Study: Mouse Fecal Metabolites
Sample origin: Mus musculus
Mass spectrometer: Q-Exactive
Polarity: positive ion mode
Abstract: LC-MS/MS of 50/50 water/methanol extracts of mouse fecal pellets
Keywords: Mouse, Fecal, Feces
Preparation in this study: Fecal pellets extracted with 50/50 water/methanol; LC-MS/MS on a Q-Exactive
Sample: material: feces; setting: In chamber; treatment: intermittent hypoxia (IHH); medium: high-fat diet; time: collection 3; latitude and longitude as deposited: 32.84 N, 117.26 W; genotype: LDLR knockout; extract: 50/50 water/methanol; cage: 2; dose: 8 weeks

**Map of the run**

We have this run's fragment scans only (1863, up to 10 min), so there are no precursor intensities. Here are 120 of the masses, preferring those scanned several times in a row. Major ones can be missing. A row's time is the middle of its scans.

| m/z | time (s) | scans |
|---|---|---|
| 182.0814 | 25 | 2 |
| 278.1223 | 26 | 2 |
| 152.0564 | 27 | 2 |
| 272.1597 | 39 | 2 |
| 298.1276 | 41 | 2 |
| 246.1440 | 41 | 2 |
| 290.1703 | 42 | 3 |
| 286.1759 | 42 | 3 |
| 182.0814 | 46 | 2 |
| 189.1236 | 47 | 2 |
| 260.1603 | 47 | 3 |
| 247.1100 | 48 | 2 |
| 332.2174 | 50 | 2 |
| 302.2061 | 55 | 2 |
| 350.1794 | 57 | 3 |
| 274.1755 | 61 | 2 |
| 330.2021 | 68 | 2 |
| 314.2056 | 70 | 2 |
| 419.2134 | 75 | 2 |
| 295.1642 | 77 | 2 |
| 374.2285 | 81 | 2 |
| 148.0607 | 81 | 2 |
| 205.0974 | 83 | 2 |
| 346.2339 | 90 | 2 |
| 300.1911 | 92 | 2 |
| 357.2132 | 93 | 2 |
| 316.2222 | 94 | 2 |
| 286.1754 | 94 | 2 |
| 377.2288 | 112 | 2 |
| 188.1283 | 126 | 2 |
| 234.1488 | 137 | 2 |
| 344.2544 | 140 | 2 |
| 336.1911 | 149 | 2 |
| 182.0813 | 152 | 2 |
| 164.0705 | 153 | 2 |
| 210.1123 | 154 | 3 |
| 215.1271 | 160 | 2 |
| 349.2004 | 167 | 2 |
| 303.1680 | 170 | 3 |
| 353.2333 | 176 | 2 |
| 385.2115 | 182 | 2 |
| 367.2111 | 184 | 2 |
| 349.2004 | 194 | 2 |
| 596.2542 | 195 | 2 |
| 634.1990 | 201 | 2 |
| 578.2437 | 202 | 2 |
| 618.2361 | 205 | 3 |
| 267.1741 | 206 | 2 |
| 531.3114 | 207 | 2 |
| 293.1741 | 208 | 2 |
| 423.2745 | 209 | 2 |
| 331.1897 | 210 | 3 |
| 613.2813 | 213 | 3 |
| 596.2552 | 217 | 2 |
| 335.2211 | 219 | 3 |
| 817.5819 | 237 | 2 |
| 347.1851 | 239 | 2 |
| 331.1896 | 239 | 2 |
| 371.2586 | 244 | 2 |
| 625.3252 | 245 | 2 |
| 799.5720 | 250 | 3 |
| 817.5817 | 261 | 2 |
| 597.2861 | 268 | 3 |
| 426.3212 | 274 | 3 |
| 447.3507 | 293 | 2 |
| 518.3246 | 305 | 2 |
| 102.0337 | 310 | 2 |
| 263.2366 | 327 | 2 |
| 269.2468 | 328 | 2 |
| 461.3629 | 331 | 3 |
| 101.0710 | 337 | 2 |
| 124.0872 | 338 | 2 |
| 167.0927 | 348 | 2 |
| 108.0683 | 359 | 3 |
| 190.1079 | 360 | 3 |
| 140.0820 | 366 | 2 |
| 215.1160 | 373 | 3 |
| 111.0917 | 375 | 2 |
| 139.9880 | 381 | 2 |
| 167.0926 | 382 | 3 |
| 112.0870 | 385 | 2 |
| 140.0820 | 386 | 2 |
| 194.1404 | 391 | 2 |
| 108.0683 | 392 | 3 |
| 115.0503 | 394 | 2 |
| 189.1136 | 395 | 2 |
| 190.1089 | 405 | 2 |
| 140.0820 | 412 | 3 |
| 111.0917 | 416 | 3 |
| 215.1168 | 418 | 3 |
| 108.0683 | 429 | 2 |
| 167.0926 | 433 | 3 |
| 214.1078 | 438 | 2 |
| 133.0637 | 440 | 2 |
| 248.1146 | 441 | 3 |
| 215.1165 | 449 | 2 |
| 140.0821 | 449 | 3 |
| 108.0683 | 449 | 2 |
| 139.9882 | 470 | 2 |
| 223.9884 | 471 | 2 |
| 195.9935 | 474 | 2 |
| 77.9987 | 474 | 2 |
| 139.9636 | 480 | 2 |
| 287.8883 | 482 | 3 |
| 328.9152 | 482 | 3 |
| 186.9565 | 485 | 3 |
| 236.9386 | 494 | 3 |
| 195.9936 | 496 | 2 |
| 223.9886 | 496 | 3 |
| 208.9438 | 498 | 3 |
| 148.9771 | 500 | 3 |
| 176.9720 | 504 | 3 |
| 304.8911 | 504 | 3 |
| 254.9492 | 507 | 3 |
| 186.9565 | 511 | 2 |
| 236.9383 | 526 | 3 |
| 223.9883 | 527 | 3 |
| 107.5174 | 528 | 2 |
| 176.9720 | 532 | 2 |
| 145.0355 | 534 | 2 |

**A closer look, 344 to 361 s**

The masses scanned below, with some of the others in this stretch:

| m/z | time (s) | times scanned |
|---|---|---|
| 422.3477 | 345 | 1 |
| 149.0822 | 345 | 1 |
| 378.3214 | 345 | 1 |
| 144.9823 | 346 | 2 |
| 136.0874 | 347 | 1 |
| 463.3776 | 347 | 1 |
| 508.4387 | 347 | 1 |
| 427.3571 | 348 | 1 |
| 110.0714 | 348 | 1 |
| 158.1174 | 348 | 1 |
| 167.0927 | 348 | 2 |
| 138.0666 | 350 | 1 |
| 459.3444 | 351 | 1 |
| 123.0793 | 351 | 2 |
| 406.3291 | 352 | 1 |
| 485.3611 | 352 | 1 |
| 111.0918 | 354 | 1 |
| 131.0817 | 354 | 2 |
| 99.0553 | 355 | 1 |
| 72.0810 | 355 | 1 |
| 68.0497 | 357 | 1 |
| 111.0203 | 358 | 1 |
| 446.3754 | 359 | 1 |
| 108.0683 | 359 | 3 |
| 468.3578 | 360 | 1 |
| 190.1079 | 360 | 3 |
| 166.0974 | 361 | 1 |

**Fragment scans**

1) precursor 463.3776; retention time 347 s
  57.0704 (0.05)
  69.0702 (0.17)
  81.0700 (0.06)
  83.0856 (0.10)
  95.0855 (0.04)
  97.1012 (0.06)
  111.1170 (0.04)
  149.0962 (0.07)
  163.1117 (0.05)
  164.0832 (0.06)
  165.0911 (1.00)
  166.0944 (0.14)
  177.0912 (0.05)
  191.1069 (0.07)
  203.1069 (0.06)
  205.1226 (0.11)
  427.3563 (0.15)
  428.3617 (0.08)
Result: Assigned ions: 165.0911 C10H13O2+, 69.0702 C5H9+. Tentatively Cc1c(C)c2c(c(C)c1O)CCC(C)(CCCC(C)CCCC(C)(O)CCCC(C)(C)O)O2 or a related isomer (C29H50O4, [M+H]+). Class: Prenol lipids.
Structure candidates for C29H50O4 [M+H]+, most likely first: Cc1c(C)c2c(c(C)c1O)CCC(C)(CCCC(C)CCCC(C)(O)CCCC(C)(C)O)O2 15%; Cc1c(C)c2c(c(C)c1O)CCC(C)(CCCC(C)CC(O)CC(C)CCCC(C)(C)O)O2 5%; not listed 80%

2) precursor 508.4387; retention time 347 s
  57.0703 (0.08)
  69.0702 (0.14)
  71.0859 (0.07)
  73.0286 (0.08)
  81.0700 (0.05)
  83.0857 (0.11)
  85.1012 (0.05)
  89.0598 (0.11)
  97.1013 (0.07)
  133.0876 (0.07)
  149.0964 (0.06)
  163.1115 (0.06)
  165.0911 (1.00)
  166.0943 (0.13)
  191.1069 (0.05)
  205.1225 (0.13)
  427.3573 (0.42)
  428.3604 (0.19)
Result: Assigned product ions: 427.3573 C29H47O2+, 165.0911 C10H13O2+. C31H58NO4+; most likely C31H54O4 as [M+NH4]+. No structure assigned. Class: Prenol lipids.

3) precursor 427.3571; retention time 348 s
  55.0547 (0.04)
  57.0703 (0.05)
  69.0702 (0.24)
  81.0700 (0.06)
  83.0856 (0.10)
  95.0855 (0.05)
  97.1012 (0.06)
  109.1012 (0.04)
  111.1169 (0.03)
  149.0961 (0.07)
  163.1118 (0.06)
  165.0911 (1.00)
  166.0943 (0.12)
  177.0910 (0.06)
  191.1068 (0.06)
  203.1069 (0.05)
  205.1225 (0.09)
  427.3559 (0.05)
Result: Elutes with scan 1, and together they fit one molecule, C29H50O4, as [M+H]+ there and [M+H-2H2O]+ here. The ion is then C29H47O2+.
Structure candidates for C29H46O2 [M+H]+, most likely first: CC(C)=CCCC(C)=CCCC(C)CCCC1(C)CCc2c(C)c(O)c(C)c(C)c2O1 49%; not listed 51%

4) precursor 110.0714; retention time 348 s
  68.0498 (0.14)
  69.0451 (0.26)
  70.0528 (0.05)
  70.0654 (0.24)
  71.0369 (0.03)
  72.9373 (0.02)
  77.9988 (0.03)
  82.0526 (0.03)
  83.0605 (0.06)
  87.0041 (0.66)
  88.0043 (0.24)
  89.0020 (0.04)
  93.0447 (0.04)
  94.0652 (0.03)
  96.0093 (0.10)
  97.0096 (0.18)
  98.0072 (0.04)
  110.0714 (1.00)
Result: Ion formula C5H8N3+; adduct and structure open. A better scan would help confirm this.

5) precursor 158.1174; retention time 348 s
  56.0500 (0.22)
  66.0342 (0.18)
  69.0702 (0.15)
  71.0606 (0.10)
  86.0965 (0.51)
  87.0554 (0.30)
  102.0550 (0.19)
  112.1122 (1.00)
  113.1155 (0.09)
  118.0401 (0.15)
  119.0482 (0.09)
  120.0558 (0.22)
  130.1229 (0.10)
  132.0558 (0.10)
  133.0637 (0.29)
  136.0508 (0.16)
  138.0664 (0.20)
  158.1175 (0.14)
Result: Assigned product ions: 112.1122 C7H14N+, 102.0550 C4H8NO2+, 86.0965 C5H12N+, 56.0500 C3H6N+. C8H16NO2+; most likely C8H15NO2 as [M+H]+. No structure assigned.
Structure candidates for C8H15NO2 [M+H]+, most likely first: 2-methyl-4-(2-methylpropyl)-1,3-oxazolidin-5-one, CC(C)CC1NC(C)OC1=O 19%; not listed 81%

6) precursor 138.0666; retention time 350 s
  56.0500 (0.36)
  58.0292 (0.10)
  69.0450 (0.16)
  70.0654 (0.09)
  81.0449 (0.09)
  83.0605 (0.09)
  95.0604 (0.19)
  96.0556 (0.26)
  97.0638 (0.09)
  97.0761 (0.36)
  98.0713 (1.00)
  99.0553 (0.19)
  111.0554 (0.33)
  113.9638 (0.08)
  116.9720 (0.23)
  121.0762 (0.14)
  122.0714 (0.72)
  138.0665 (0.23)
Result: Fragment formulas: 111.0554 C5H7N2O+, 99.0553 C4H7N2O+, 96.0556 C4H6N3+, 56.0500 C3H6N+. Ion formula probably C6H8N3O+.

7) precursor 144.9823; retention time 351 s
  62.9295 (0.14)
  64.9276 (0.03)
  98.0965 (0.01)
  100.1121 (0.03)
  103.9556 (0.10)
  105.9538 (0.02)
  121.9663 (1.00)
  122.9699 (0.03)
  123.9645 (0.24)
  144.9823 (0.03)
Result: Likely inorganic or metal-containing ion.

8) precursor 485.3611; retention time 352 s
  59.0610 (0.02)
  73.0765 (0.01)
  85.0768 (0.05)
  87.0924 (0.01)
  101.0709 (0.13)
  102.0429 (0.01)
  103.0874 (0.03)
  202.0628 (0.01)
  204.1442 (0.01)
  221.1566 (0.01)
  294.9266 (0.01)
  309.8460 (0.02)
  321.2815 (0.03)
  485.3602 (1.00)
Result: Ion formula probably C31H49O4+. A better scan would help confirm this.

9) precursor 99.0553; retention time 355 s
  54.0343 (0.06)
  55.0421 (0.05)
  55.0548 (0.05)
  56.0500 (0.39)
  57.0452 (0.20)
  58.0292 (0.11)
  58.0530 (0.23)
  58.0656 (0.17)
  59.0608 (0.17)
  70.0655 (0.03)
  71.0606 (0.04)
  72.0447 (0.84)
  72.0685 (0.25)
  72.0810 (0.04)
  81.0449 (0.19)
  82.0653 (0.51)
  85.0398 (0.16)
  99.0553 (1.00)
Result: Fragments: 81.0449 C4H5N2+, 72.0447 C3H6NO+, 57.0452 C2H5N2+, 56.0500 C3H6N+. C4H7N2O+; most likely C4H6N2O as [M+H]+. No structure assigned.

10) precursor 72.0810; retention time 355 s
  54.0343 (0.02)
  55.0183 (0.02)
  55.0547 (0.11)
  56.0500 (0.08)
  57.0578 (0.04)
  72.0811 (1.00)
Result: C4H10N+; most likely C4H9N as [M+H]+. No structure assigned.
Structure candidates for C4H9N [M+H]+, most likely first: Pyrrolidine, C1CCNC1 26%; 3-Buten-1-amine, C=CCCN 8%; cyclopropyl(methanidyl)azanium, [CH2-][NH2+]C1CC1 3%; not listed 63%

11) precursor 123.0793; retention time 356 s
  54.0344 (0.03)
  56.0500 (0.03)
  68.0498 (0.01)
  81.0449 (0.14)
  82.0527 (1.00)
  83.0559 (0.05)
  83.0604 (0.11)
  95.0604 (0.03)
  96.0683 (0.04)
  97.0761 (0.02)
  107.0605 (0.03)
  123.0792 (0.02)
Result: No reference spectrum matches. No formula scored well. Fragments with one fitting formula: 83.0604 C4H7N2+, 81.0449 C4H5N2+.

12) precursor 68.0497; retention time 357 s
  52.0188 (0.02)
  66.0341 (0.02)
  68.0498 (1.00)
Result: C4H6N+; most likely C4H5N as [M+H]+. No structure assigned.

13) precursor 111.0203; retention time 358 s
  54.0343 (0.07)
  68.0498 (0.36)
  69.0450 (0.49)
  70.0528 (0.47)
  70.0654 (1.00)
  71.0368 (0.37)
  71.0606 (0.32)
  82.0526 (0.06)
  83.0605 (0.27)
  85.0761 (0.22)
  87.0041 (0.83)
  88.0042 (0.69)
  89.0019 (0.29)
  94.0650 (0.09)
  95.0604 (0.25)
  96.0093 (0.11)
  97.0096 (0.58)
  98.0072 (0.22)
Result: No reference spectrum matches. No formula scored well.

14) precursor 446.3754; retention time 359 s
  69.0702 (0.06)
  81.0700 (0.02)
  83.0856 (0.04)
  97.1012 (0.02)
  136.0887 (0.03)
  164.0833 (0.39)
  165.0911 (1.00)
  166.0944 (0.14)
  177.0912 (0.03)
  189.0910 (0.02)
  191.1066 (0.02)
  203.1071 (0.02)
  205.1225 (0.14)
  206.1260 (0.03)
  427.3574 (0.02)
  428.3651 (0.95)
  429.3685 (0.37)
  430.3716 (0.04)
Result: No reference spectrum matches. Ranked ion formulas (unconfirmed): C27H48N3O2+ 0.65. The first would be C27H47N3O2 as [M+H]+. Under C27H48N3O2+: assigned product ions: 428.3651 C27H46N3O+, 205.1225 C13H17O2+, 165.0911 C10H13O2+. Mass differences fit H2O to 428.3651.

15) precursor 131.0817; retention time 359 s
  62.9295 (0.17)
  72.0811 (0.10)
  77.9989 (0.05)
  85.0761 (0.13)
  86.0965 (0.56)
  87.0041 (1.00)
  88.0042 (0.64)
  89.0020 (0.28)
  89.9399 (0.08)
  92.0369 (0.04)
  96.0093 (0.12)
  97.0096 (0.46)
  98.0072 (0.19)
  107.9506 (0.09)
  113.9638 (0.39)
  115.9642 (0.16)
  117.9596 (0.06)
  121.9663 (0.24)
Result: Ion formula C5H11N2O2+; adduct and structure open. A better scan would help confirm this. Some main peaks are unassigned, so the spectrum may be mixed.

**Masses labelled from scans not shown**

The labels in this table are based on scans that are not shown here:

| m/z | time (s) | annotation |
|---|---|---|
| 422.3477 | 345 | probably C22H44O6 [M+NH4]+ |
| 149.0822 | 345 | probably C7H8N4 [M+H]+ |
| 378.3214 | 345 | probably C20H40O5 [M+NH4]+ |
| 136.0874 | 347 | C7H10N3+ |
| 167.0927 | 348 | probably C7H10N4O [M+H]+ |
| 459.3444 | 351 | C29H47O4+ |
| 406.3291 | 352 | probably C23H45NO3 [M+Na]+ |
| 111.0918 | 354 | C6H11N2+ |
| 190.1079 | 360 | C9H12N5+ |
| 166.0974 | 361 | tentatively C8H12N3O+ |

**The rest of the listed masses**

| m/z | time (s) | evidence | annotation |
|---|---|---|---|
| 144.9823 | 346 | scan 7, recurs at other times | probably an inorganic or metal-containing ion (perhaps background, or a peak's tail) |
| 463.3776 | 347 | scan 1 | tentatively Cc1c(C)c2c(c(C)c1O)CCC(C)(CCCC(C)CCCC(C)(O)CCCC(C)(C)O)O2 or an isomer, C29H50O4 [M+H]+ |
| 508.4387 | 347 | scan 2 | probably C31H54O4 [M+NH4]+ |
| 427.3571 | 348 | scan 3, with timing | probably [M+H-2H2O]+ of the molecule that gives 463.3776 (C29H50O4) |
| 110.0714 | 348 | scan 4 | probably C5H8N3+ |
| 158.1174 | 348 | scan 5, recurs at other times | probably C8H15NO2 [M+H]+ (perhaps background, or a peak's tail) |
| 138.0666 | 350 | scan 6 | tentatively C6H8N3O+ |
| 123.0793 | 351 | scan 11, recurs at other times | not assigned (perhaps background, or a peak's tail) |
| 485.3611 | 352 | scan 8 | tentatively C31H49O4+ |
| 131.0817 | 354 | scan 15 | probably C5H11N2O2+ (the spectrum may be mixed) |
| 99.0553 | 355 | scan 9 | probably C4H6N2O [M+H]+ |
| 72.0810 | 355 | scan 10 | probably C4H9N [M+H]+ |
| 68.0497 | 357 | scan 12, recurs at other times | probably C4H5N [M+H]+ (perhaps background, or a peak's tail) |
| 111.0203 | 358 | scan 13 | not assigned |
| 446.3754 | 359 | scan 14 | not assigned |
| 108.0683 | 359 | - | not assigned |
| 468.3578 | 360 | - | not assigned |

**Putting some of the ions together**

- At 347 s, 2 masses probably come from one molecule, tentatively Cc1c(C)c2c(c(C)c1O)CCC(C)(CCCC(C)CCCC(C)(O)CCCC(C)(C)O)O2 or an isomer (C29H50O4): 463.3776 [M+H]+ and 427.3571 [M+H-2H2O]+.